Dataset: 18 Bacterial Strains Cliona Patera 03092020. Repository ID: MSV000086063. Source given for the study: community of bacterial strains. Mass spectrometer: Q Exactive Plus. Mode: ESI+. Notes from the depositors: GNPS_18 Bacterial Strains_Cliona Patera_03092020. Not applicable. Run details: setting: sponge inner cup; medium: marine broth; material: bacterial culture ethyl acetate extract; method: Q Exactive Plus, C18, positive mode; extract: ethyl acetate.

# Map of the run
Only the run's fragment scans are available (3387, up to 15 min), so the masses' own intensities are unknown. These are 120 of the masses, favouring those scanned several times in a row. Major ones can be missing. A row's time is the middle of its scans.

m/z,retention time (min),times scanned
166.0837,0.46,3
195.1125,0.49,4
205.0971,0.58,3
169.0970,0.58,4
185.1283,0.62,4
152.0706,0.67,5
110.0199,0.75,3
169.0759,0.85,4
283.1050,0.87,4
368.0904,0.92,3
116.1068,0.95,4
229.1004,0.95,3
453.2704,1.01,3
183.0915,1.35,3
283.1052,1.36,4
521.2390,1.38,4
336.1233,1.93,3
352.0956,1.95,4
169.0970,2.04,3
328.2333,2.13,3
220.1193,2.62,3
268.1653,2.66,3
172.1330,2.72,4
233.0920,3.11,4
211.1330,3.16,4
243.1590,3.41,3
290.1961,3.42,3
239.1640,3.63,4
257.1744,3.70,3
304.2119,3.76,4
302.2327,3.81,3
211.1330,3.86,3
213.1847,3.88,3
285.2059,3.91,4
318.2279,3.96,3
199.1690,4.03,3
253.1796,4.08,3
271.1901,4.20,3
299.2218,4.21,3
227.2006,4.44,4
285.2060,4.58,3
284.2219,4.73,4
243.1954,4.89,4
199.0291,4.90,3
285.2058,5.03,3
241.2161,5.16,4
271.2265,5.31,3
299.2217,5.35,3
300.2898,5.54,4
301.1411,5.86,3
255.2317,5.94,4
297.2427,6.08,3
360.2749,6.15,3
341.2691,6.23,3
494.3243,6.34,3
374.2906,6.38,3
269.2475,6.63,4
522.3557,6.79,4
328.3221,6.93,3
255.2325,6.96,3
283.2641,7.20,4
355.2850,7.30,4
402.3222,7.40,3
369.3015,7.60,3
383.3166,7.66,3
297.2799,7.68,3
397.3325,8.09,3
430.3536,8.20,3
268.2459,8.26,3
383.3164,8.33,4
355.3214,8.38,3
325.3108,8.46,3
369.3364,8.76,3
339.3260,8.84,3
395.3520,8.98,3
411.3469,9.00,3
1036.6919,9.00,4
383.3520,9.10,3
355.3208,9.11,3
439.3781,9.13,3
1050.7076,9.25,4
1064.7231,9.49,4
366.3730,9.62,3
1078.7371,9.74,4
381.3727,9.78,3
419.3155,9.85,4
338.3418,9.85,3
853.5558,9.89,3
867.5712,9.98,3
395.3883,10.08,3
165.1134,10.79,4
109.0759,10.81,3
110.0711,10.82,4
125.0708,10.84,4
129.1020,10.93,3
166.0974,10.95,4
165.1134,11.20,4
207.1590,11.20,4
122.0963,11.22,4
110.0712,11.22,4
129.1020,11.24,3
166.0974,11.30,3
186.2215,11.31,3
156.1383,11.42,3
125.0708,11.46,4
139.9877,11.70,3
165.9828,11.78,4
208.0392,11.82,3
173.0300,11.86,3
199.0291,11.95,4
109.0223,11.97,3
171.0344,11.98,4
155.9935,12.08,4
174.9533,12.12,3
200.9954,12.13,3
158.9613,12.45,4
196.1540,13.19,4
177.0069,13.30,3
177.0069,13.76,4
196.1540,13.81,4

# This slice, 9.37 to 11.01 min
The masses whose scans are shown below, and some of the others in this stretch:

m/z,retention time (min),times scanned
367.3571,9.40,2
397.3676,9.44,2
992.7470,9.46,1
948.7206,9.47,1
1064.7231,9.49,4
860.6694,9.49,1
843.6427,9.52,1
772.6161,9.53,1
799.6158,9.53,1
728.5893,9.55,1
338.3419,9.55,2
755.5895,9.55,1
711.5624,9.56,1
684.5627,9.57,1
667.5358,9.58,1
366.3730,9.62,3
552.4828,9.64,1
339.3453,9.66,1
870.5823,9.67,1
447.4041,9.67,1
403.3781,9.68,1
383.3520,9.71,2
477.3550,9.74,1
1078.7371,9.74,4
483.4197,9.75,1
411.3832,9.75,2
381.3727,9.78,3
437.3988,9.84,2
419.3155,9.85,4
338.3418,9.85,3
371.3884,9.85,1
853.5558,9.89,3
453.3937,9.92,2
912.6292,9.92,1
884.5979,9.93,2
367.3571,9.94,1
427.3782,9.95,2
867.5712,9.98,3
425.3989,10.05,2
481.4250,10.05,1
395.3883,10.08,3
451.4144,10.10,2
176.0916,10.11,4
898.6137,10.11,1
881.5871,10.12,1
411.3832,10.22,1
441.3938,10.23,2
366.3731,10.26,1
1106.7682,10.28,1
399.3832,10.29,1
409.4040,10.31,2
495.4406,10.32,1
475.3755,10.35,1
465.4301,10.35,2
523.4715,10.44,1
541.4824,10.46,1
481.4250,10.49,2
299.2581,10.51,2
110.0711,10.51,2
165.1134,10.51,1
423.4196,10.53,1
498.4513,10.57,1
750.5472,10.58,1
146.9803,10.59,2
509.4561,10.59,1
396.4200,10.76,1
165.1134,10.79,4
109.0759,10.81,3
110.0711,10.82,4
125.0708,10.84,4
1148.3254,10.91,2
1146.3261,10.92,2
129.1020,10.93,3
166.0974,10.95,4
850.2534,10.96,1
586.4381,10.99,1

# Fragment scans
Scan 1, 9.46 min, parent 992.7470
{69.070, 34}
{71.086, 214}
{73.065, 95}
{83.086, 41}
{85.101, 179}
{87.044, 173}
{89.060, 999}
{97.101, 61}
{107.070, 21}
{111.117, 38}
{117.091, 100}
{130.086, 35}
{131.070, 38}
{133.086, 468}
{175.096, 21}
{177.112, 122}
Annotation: Tentatively CCCCCCCCCCCCCCCCCCOCCOCCOCCOCCOCCOCCOCCOCCOCCOCCOCCOCCOCCOCCOCCOCCO or a related isomer (C50H102O17, [M+NH4]+). Confidence 0.52.
Peak assignments:
177.112 C8H17O4+
133.086 C6H13O3+
117.091 C6H13O2+
97.101 C7H13+
89.060 C4H9O2+
87.044 C4H7O2+
85.101 C6H13+
83.086 C6H11+
73.065 C4H9O+
71.086 C5H11+

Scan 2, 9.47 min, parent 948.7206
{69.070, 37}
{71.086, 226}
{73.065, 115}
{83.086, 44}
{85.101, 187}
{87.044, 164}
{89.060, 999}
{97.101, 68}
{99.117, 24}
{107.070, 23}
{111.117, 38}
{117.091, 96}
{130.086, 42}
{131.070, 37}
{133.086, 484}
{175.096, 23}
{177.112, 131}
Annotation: Ion C48H102NO16+, likely [M+NH4]+ of C48H98O16; structure open. Confidence 0.88.
Possible structures for C48H98O16 [M+NH4]+ (probability):
CCCCCCCCCCCCCCCCCCOCCOCCOCCOCCOCCOCCOCCOCCOCCOCCOCCOCCOCCOCCOCCO: 0.48
other: 0.52
Peak assignments:
177.112 C8H17O4+
133.086 C6H13O3+
117.091 C6H13O2+
97.101 C7H13+
89.060 C4H9O2+
87.044 C4H7O2+
85.101 C6H13+
83.086 C6H11+
73.065 C4H9O+
71.086 C5H11+

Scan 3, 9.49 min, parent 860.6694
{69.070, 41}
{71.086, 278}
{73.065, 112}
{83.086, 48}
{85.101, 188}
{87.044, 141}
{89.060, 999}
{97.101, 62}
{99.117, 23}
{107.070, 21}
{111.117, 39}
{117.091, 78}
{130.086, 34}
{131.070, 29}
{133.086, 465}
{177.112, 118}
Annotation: Tentatively CCCCCCCCCCCCCCCCCCOCCOCCOCCOCCOCCOCCOCCOCCOCCOCCOCCOCCOCCO or a related isomer (C44H90O14, [M+NH4]+). Confidence 0.51.
Peak assignments:
177.112 C8H17O4+
133.086 C6H13O3+
117.091 C6H13O2+
97.101 C7H13+
89.060 C4H9O2+
87.044 C4H7O2+
85.101 C6H13+
83.086 C6H11+
73.065 C4H9O+
71.086 C5H11+
69.070 C5H9+

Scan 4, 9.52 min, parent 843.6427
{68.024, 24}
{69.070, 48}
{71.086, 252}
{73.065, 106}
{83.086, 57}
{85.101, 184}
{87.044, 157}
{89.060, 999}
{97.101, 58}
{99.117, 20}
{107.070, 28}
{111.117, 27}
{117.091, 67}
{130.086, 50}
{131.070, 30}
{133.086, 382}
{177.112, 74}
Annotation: Elutes with scan 3, and the two masses fit one molecule, C44H90O14, as [M+NH4]+ there and [M+H]+ here. Tentatively CCCCCCCCCCCCCCCCCCOCCOCCOCCOCCOCCOCCOCCOCCOCCOCCOCCOCCOCCO or a related isomer (C44H90O14, [M+H]+). Confidence 0.52.
Possible structures for C44H90O14 [M+H]+ (probability):
CCCCCCCCCCCCCCCCCCOCCOCCOCCOCCOCCOCCOCCOCCOCCOCCOCCOCCOCCO: 0.11
CCCCCCCCCCCCOCCOCCOCCOCCOCCOCCOCCOCCOCCOCCOCCOCCOCCOCCCCCC (in silico): 0.04
other: 0.85
Peak assignments:
177.112 C8H17O4+
133.086 C6H13O3+
117.091 C6H13O2+
97.101 C7H13+
89.060 C4H9O2+
87.044 C4H7O2+
85.101 C6H13+
83.086 C6H11+
73.065 C4H9O+
71.086 C5H11+
69.070 C5H9+

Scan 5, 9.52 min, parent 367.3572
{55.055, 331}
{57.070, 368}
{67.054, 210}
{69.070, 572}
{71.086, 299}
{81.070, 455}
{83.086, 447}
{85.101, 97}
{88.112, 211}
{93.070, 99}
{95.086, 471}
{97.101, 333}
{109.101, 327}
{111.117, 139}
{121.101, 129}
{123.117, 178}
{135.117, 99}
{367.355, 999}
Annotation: By mass alone: 135.117 C10H15+, 123.117 C9H15+, 121.101 C9H13+, 111.117 C8H15+, 109.101 C8H13+, 97.101 C7H13+, 95.086 C7H11+, 93.070 C7H9+, 88.112 C5H14N+, 85.101 C6H13+, 83.086 C6H11+, 81.070 C6H9+, 71.086 C5H11+, 69.070 C5H9+, 67.054 C5H7+, 57.070 C4H9+, 55.055 C4H7+. No confident formula. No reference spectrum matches.

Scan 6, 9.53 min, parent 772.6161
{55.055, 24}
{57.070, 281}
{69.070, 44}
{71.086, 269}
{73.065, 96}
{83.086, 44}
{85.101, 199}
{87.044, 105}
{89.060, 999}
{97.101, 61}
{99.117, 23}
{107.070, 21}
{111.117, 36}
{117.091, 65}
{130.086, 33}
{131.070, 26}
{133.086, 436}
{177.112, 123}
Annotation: Tentatively CCCCCCCCCCCCCCCCCCOCCOCCOCCOCCOCCOCCOCCOCCOCCOCCOCCO or a related isomer (C40H82O12, [M+NH4]+). Confidence 0.59.
Peak assignments:
177.112 C8H17O4+
133.086 C6H13O3+
117.091 C6H13O2+
97.101 C7H13+
89.060 C4H9O2+
87.044 C4H7O2+
85.101 C6H13+
83.086 C6H11+
73.065 C4H9O+
71.086 C5H11+
69.070 C5H9+
57.070 C4H9+

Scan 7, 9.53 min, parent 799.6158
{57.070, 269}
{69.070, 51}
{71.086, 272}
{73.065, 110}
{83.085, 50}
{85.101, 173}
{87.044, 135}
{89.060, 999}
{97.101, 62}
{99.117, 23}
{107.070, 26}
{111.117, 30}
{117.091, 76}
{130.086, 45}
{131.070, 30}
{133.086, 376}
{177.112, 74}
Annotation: Tentatively CCCCCCCCCCCCCCCCCCOCCOCCOCCOCCOCCOCCOCCOCCOCCOCCOCCOCCO or a related isomer (C42H86O13, [M+H]+). Confidence 0.50.
Possible structures for C42H86O13 [M+H]+ (probability):
CCCCCCCCCCCCCCCCCCOCCOCCOCCOCCOCCOCCOCCOCCOCCOCCOCCOCCO: 0.35
CC(CCC(COCCOCCOCCOCCOCCOCCOCCOCCOCCOCCOCCOCCO)C(C)CC(C)(C)C)CC(C)(C)C: 0.04
other: 0.61
Peak assignments:
177.112 C8H17O4+
133.086 C6H13O3+
117.091 C6H13O2+
97.101 C7H13+
89.060 C4H9O2+
87.044 C4H7O2+
85.101 C6H13+
83.085 C6H11+
73.065 C4H9O+
71.086 C5H11+
69.070 C5H9+
57.070 C4H9+

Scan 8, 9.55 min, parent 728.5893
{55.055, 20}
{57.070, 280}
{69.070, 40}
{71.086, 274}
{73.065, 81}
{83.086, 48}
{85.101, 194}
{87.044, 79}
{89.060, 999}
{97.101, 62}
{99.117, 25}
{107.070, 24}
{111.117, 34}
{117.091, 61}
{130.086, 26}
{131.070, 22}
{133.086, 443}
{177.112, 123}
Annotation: Tentatively CCCCCCCCCCCCCCCCCCOCCOCCOCCOCCOCCOCCOCCOCCOCCOCCO or a related isomer (C38H78O11, [M+NH4]+). Confidence 0.70.
Peak assignments:
117.091 C6H13O2+
97.101 C7H13+
87.044 C4H7O2+
85.101 C6H13+
83.086 C6H11+
73.065 C4H9O+
71.086 C5H11+
69.070 C5H9+
57.070 C4H9+

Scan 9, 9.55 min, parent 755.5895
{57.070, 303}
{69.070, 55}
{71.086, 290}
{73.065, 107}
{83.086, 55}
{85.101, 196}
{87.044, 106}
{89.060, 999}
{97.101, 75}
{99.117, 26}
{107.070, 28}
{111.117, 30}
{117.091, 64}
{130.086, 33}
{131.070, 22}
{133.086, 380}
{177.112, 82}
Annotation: Comes out with scan 6, and the two masses fit one molecule, C40H82O12, as [M+NH4]+ there and [M+H]+ here. So this ion is probably C40H83O12+.
Peak assignments:
177.112 C8H17O4+
133.086 C6H13O3+
117.091 C6H13O2+
97.101 C7H13+
89.060 C4H9O2+
87.044 C4H7O2+
85.101 C6H13+
83.086 C6H11+
73.065 C4H9O+
71.086 C5H11+
69.070 C5H9+
57.070 C4H9+

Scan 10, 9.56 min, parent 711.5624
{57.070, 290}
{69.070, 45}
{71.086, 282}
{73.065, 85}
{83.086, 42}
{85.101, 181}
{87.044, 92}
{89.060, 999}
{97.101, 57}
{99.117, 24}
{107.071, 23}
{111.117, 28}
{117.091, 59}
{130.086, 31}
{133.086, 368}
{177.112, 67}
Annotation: Elutes with scan 8, and the two masses fit one molecule, C38H78O11, as [M+NH4]+ there and [M+H]+ here. Tentatively CCCCCCCCCCCCCCCCCCOCCOCCOCCOCCOCCOCCOCCOCCOCCOCCO or a related isomer (C38H78O11, [M+H]+). Confidence 0.50.
Possible structures for C38H78O11 [M+H]+ (probability):
CCCCCCCCCCCCCCCCCCOCCOCCOCCOCCOCCOCCOCCOCCOCCOCCO: 0.11
CCCCCCCCCCCCCCOCC(C)OCC(C)OCC(C)OCC(C)OCCOCCOCCOCCOCCOCCO: 0.10
CCCCCCCCCCCCCCCOCC(C)OCC(C)OCC(C)OCCOCCOCCOCCOCCOCCOCCO: 0.04
other: 0.75
Peak assignments:
117.091 C6H13O2+
97.101 C7H13+
87.044 C4H7O2+
85.101 C6H13+
83.086 C6H11+
73.065 C4H9O+
71.086 C5H11+
69.070 C5H9+
57.070 C4H9+

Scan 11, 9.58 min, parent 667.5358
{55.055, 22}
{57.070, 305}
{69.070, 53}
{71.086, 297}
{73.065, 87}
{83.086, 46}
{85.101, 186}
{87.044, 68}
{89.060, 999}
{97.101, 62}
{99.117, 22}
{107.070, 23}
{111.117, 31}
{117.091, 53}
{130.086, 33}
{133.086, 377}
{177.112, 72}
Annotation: Tentatively CCCCCCCCCCCCCCCCCCOCCOCCOCCOCCOCCOCCOCCOCCOCCO or a related isomer (C36H74O10, [M+H]+). Confidence 0.53. Likely class: Organooxygen compounds.
Peak assignments:
117.091 C6H13O2+
97.101 C7H13+
87.044 C4H7O2+
85.101 C6H13+
83.086 C6H11+
73.065 C4H9O+
71.086 C5H11+
69.070 C5H9+
57.070 C4H9+

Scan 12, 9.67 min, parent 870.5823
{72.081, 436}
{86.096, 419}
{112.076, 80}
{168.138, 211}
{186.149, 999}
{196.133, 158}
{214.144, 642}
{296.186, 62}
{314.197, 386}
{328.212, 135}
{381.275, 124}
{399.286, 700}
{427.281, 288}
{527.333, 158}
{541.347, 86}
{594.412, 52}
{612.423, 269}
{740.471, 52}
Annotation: By mass alone: 168.138 C10H18NO+, 112.076 C6H10NO+, 86.096 C5H12N+, 72.081 C4H10N+. Often a marker: 86.096 (leucine or isoleucine immonium); isomers are possible. No confident formula. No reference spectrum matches.

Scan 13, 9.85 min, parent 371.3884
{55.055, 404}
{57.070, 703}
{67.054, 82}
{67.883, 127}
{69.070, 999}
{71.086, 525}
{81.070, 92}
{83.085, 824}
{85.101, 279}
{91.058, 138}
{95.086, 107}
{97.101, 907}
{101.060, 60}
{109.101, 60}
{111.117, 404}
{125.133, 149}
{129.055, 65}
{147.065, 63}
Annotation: Ion C24H51O2+, likely [M+H]+ of C24H50O2; structure open. Confidence 0.80.
Possible structures for C24H50O2 [M+H]+ (probability):
tetracosane-1,14-diol, CCCCCCCCCCC(O)CCCCCCCCCCCCCO: 0.08
tetracosane-1,15-diol, CCCCCCCCCC(O)CCCCCCCCCCCCCCO: 0.05
1,24-Tetracosanediol, OCCCCCCCCCCCCCCCCCCCCCCCCO: 0.04
tetracosane-1,12-diol, CCCCCCCCCCCCC(O)CCCCCCCCCCCO: 0.04
other: 0.79
Peak assignments:
125.133 C9H17+
111.117 C8H15+
109.101 C8H13+
97.101 C7H13+
95.086 C7H11+
85.101 C6H13+
83.085 C6H11+
81.070 C6H9+
71.086 C5H11+
69.070 C5H9+
67.054 C5H7+
57.070 C4H9+
55.055 C4H7+

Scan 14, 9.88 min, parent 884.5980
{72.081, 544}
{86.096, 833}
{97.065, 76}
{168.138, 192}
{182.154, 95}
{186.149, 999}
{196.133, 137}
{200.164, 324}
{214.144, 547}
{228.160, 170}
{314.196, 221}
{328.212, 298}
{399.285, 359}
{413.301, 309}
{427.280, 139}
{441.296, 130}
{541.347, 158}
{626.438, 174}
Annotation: By mass alone: 168.138 C10H18NO+, 97.065 C6H9O+, 86.096 C5H12N+, 72.081 C4H10N+. Often a marker: 86.096 (leucine or isoleucine immonium); isomers are possible. No confident formula. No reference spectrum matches.

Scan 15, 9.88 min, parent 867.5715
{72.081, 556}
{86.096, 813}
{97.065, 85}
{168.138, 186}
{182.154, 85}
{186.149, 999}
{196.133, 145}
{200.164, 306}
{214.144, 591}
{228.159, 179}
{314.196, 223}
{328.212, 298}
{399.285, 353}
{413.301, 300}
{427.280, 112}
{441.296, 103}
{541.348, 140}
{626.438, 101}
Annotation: By mass alone: 168.138 C10H18NO+, 97.065 C6H9O+, 86.096 C5H12N+, 72.081 C4H10N+. Often a marker: 86.096 (leucine or isoleucine immonium); isomers are possible. No confident formula. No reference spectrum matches.

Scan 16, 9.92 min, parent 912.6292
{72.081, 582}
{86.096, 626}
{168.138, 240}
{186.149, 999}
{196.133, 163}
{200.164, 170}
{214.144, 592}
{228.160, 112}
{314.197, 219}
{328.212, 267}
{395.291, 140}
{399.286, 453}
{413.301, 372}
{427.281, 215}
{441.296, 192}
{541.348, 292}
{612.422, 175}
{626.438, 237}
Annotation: Ion formula probably C47H86N5O12+. Confidence 0.61.
Possible structures for C47H82N4O12 [M+NH4]+ (probability):
CC(C)CC1C(=O)OC(C(C)C)C(=O)N(C)C(CC(C)C)C(=O)OC(C(C)C)C(=O)N(C)C(C(C)C)C(=O)OC(C(C)C)C(=O)N(C)C(CC(C)C)C(=O)OC(C(C)C)C(=O)N1C: 0.39
other: 0.61
Peak assignments:
626.438 C33H60N3O8+
612.422 C32H58N3O8+
541.348 C28H49N2O8+
441.296 C23H41N2O6+
427.281 C22H39N2O6+
413.301 C22H41N2O5+
399.286 C21H39N2O5+
395.291 C22H39N2O4+
228.160 C12H22NO3+
214.144 C11H20NO3+
200.164 C11H22NO2+
196.133 C11H18NO2+
186.149 C10H20NO2+
168.138 C10H18NO+
86.096 C5H12N+
72.081 C4H10N+

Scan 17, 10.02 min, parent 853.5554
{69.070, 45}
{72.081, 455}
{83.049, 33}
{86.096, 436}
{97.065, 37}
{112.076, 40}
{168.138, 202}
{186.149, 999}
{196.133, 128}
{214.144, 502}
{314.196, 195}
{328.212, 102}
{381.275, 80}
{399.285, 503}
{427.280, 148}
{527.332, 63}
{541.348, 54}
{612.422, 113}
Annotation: By mass alone: 168.138 C10H18NO+, 86.096 C5H12N+, 72.081 C4H10N+. Often a marker: 86.096 (leucine or isoleucine immonium); isomers are possible. No confident formula. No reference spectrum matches.

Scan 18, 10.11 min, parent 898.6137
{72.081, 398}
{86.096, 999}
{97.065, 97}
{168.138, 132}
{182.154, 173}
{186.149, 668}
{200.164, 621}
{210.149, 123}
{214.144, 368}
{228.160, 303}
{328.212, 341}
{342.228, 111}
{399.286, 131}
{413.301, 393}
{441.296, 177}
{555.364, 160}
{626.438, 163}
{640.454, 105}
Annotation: By mass alone: 168.138 C10H18NO+, 97.065 C6H9O+, 86.096 C5H12N+, 72.081 C4H10N+. Often a marker: 86.096 (leucine or isoleucine immonium); isomers are possible. No confident formula. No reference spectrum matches.

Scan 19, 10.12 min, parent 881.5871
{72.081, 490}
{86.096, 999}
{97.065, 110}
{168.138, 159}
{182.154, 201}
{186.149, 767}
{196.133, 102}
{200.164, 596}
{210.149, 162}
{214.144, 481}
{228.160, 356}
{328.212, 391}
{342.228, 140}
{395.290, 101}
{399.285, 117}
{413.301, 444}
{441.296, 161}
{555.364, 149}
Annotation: By mass alone: 168.138 C10H18NO+, 97.065 C6H9O+, 86.096 C5H12N+, 72.081 C4H10N+. Often a marker: 86.096 (leucine or isoleucine immonium); isomers are possible. No confident formula. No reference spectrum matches.

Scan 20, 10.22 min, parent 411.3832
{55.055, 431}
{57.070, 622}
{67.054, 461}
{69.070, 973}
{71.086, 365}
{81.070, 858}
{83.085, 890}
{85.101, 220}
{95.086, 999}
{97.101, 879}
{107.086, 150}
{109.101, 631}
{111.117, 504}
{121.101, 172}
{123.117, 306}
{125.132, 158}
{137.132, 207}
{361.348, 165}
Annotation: The ion is C26H51O3+. Confidence 0.99.
Peak assignments:
361.348 C25H45O+
137.132 C10H17+
125.132 C9H17+
123.117 C9H15+
121.101 C9H13+
111.117 C8H15+
109.101 C8H13+
107.086 C8H11+
97.101 C7H13+
95.086 C7H11+
85.101 C6H13+
83.085 C6H11+
81.070 C6H9+
71.086 C5H11+
69.070 C5H9+
67.054 C5H7+
57.070 C4H9+
55.055 C4H7+

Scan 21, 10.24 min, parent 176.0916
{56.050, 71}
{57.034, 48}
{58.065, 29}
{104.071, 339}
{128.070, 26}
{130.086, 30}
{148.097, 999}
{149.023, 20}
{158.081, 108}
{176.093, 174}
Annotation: Ion C7H14NO4+, likely [M+H]+ of C7H13NO4; structure open. Confidence 0.80. Likely class: Carboxylic acids and derivatives.
Possible structures for C7H13NO4 [M+H]+ (probability):
O=C1OCCC1NCC(O)CO (in silico): 0.06
O=C1OCCC1NC(CO)CO (in silico): 0.05
5,5-bis(hydroxymethyl)-3-methylmorpholin-2-one, CC1NC(CO)(CO)COC1=O: 0.04
other: 0.85
Peak assignments:
176.093 C7H14NO4+ (precursor)
158.081 C7H12NO3+
148.097 C6H14NO3+
104.071 C4H10NO2+
57.034 C3H5O+
56.050 C3H6N+

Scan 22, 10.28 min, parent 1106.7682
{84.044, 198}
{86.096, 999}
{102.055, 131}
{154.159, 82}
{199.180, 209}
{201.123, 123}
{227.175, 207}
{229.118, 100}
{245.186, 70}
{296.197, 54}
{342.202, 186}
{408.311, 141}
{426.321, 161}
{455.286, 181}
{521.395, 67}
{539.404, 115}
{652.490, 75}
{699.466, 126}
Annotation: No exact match. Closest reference: Surfactin D, CC(C)CCCCCCCCCCC1CC(=O)NC(CCC(=O)O)C(=O)NC(CC(C)C)C(=O)NC(CC(C)C)C(=O)NC(C(C)C)C(=O)NC(CC(=O)O)C(=O)NC(CC(C)C)C(=O)NC(CC(C)C)C(=O)O1 ([M+H]+ 1050.7061), shifted by +56.0626 (+C4H8). Formula C58H103N7O13, [M+H]+. Probably C4H8 more (longer chain); the site is not known. Treat the relationship as a lead only.
Peak assignments:
296.197 C15H26N3O3+
245.186 C12H25N2O3+
229.118 C10H17N2O4+
227.175 C12H23N2O2+
201.123 C9H17N2O3+
199.180 C11H23N2O+
154.159 C10H20N+
102.055 C4H8NO2+
86.096 C5H12N+
84.044 C4H6NO+

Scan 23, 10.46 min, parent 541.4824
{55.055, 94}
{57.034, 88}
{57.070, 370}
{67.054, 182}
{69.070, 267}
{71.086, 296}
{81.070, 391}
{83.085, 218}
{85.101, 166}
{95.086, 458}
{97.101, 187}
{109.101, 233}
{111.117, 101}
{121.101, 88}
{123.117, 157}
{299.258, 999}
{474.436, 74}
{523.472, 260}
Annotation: Ion formula probably C33H65O5+.
Peak assignments:
523.472 C33H63O4+
299.258 C18H35O3+
123.117 C9H15+
121.101 C9H13+
111.117 C8H15+
109.101 C8H13+
97.101 C7H13+
95.086 C7H11+
85.101 C6H13+
83.085 C6H11+
81.070 C6H9+
71.086 C5H11+
69.070 C5H9+
67.054 C5H7+
57.070 C4H9+
57.034 C3H5O+
55.055 C4H7+

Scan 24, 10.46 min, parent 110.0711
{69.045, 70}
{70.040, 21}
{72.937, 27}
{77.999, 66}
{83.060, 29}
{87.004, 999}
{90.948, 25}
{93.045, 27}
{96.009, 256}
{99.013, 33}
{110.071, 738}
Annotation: Ion C5H8N3+, likely [M+H]+ of C5H7N3; structure open. Much of the strong signal is not assigned to this ion.

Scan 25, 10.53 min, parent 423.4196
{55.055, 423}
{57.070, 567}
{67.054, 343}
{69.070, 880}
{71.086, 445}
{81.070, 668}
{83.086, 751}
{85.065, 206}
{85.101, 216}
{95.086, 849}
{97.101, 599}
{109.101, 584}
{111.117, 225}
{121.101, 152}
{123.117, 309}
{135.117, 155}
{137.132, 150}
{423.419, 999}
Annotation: Ion C28H55O2+, likely [M+H]+ of C28H54O2; structure open. Confidence 0.87.
Peak assignments:
423.419 C28H55O2+ (precursor)
137.132 C10H17+
135.117 C10H15+
123.117 C9H15+
121.101 C9H13+
111.117 C8H15+
109.101 C8H13+
97.101 C7H13+
95.086 C7H11+
85.101 C6H13+
85.065 C5H9O+
83.086 C6H11+
81.070 C6H9+
71.086 C5H11+
69.070 C5H9+
67.054 C5H7+
57.070 C4H9+
55.055 C4H7+

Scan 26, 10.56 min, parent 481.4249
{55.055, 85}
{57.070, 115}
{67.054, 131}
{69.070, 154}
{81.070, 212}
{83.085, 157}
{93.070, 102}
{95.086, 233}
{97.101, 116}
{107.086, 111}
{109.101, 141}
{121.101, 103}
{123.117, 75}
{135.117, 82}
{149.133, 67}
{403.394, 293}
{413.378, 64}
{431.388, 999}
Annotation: A weak lead: FA 29:2;O2 methyl ester, C30H56O4, [M+H]+. Confidence 0.66.
Peak assignments:
431.388 C29H51O2+
413.378 C29H49O+
403.394 C28H51O+
149.133 C11H17+
135.117 C10H15+
123.117 C9H15+
121.101 C9H13+
109.101 C8H13+
107.086 C8H11+
97.101 C7H13+
95.086 C7H11+
93.070 C7H9+
83.085 C6H11+
81.070 C6H9+
69.070 C5H9+
67.054 C5H7+
57.070 C4H9+
55.055 C4H7+

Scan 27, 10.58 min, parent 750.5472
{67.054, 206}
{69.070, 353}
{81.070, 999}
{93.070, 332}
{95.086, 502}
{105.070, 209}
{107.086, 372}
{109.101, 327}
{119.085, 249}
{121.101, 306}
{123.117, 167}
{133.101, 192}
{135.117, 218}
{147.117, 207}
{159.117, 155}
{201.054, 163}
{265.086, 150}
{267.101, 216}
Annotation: By mass alone: 159.117 C12H15+, 147.117 C11H15+, 135.117 C10H15+, 133.101 C10H13+, 123.117 C9H15+, 121.101 C9H13+, 119.085 C9H11+, 109.101 C8H13+, 107.086 C8H11+, 105.070 C8H9+, 95.086 C7H11+, 93.070 C7H9+, 81.070 C6H9+, 69.070 C5H9+, 67.054 C5H7+. Formula candidates: C50H72NO4+, score 0.18. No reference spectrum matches.

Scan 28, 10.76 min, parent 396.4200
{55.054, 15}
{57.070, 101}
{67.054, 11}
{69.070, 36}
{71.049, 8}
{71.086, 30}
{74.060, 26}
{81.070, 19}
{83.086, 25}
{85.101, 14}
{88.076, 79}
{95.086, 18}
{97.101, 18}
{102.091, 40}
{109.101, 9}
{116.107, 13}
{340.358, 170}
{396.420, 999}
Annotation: Ion C26H54NO+, likely [M+H]+ of C26H53NO; structure open. Confidence 0.99.
Possible structures for C26H53NO [M+H]+ (probability):
N-(2-methylpropyl)docosanamide, CCCCCCCCCCCCCCCCCCCCCC(=O)NCC(C)C: 0.21
N-butyldocosanamide, CCCCCCCCCCCCCCCCCCCCCC(=O)NCCCC: 0.05
other: 0.74
Peak assignments:
396.420 C26H54NO+ (precursor)
340.358 C22H46NO+
116.107 C6H14NO+
109.101 C8H13+
102.091 C5H12NO+
97.101 C7H13+
95.086 C7H11+
88.076 C4H10NO+
85.101 C6H13+
83.086 C6H11+
81.070 C6H9+
74.060 C3H8NO+
71.086 C5H11+
71.049 C4H7O+
69.070 C5H9+
67.054 C5H7+
57.070 C4H9+
55.054 C4H7+

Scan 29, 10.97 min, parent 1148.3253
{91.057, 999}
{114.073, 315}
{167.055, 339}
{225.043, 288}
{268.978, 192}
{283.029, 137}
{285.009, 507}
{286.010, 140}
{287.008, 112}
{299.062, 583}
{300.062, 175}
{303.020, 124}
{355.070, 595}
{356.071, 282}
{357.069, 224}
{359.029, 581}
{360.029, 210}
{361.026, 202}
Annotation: Likely siloxane background ion. Confidence 0.95.

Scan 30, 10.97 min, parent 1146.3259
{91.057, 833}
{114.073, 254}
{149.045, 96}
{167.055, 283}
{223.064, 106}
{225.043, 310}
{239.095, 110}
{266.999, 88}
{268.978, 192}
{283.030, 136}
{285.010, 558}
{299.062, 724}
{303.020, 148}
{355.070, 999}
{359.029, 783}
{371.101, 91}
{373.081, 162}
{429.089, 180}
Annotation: Likely siloxane background ion. Confidence 0.95.

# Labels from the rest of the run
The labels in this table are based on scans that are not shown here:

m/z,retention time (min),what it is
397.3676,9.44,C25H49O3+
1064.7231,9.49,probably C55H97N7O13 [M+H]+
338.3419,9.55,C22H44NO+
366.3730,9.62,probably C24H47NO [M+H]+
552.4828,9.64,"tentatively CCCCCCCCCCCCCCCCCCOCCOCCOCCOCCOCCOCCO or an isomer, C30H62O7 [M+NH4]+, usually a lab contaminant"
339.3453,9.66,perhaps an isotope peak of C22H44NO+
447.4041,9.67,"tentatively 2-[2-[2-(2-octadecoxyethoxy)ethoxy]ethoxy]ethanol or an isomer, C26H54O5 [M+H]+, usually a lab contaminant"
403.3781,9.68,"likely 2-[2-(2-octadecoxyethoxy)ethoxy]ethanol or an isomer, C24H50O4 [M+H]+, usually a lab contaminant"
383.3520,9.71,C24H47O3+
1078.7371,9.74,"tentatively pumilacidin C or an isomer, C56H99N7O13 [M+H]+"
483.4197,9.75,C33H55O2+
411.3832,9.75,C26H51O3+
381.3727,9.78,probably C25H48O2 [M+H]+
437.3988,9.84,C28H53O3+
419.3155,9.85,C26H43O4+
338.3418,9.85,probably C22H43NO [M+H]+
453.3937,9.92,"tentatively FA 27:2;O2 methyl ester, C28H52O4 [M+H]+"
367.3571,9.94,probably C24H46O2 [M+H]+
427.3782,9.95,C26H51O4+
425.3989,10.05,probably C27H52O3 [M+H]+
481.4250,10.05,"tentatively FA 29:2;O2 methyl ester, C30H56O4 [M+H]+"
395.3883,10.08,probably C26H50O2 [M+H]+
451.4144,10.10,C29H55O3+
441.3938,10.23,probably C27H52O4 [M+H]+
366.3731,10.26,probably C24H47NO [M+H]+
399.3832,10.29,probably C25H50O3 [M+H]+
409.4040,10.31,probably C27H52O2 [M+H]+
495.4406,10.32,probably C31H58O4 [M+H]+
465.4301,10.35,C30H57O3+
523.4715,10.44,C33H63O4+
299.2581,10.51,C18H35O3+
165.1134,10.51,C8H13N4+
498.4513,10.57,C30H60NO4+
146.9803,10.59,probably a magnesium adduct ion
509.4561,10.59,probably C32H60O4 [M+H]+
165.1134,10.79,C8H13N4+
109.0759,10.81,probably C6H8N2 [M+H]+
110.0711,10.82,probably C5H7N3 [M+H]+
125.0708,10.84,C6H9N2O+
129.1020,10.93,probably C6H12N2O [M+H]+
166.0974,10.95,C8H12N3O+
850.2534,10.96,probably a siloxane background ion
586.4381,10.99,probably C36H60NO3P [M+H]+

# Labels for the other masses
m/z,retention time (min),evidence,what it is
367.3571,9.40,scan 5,unknown
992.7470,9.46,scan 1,"tentatively CCCCCCCCCCCCCCCCCCOCCOCCOCCOCCOCCOCCOCCOCCOCCOCCOCCOCCOCCOCCOCCOCCO or an isomer, C50H102O17 [M+NH4]+, usually a lab contaminant"
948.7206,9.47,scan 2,"probably C48H98O16 [M+NH4]+, in a PEG-type series, so probably a contaminant"
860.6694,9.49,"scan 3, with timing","probably [M+NH4]+ of the molecule that gives 843.6427 (C44H90O14), usually a lab contaminant"
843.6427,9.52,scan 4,"tentatively CCCCCCCCCCCCCCCCCCOCCOCCOCCOCCOCCOCCOCCOCCOCCOCCOCCOCCOCCO or an isomer, C44H90O14 [M+H]+, usually a lab contaminant"
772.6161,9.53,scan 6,"tentatively CCCCCCCCCCCCCCCCCCOCCOCCOCCOCCOCCOCCOCCOCCOCCOCCOCCO or an isomer, C40H82O12 [M+NH4]+, usually a lab contaminant"
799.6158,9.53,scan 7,"tentatively CCCCCCCCCCCCCCCCCCOCCOCCOCCOCCOCCOCCOCCOCCOCCOCCOCCOCCO or an isomer, C42H86O13 [M+H]+, usually a lab contaminant"
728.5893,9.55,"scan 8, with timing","probably [M+NH4]+ of the molecule that gives 711.5624 (C38H78O11), usually a lab contaminant"
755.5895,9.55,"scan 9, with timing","probably [M+H]+ of the molecule that gives 772.6161 (C40H82O12), usually a lab contaminant"
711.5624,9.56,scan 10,"tentatively CCCCCCCCCCCCCCCCCCOCCOCCOCCOCCOCCOCCOCCOCCOCCOCCO or an isomer, C38H78O11 [M+H]+, usually a lab contaminant"
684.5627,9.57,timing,"probably [M+NH4]+ of the molecule that gives 667.5358 (C36H74O10), usually a lab contaminant"
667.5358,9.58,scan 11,"tentatively CCCCCCCCCCCCCCCCCCOCCOCCOCCOCCOCCOCCOCCOCCOCCO or an isomer, C36H74O10 [M+H]+, usually a lab contaminant"
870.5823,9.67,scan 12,unknown
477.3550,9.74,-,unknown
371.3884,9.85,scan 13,probably C24H50O2 [M+H]+
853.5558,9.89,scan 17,unknown
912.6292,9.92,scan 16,tentatively C47H86N5O12+
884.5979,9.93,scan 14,unknown
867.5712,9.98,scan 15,unknown
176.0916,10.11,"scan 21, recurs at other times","probably C7H13NO4 [M+H]+ (perhaps background, or a peak's tail)"
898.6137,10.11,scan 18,unknown
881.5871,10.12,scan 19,unknown
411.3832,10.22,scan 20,C26H51O3+
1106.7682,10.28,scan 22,probably C58H103N7O13 [M+H]+
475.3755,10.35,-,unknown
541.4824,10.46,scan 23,tentatively C33H65O5+
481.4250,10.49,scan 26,"tentatively FA 29:2;O2 methyl ester, C30H56O4 [M+H]+"
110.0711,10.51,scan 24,probably C5H7N3 [M+H]+ (the spectrum may be mixed)
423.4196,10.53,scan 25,probably C28H54O2 [M+H]+
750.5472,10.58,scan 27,unknown
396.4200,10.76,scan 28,probably C26H53NO [M+H]+
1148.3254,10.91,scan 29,probably a siloxane background ion
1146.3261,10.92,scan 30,probably a siloxane background ion

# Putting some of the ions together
- At 9.52 min, 2 masses probably come from one molecule, tentatively CCCCCCCCCCCCCCCCCCOCCOCCOCCOCCOCCOCCOCCOCCOCCOCCOCCOCCOCCO or an isomer (C44H90O14), usually a lab contaminant: 843.6427 [M+H]+ and 860.6694 [M+NH4]+.
- At 9.53 min, 2 masses probably come from one molecule, tentatively CCCCCCCCCCCCCCCCCCOCCOCCOCCOCCOCCOCCOCCOCCOCCOCCOCCO or an isomer (C40H82O12), usually a lab contaminant: 772.6161 [M+NH4]+ and 755.5895 [M+H]+.
- At 9.56 min, 2 masses probably come from one molecule, tentatively CCCCCCCCCCCCCCCCCCOCCOCCOCCOCCOCCOCCOCCOCCOCCOCCO or an isomer (C38H78O11), usually a lab contaminant: 711.5624 [M+H]+ and 728.5893 [M+NH4]+.
- At 9.58 min, 2 masses probably come from one molecule, tentatively CCCCCCCCCCCCCCCCCCOCCOCCOCCOCCOCCOCCOCCOCCOCCO or an isomer (C36H74O10), usually a lab contaminant: 667.5358 [M+H]+ and 684.5627 [M+NH4]+.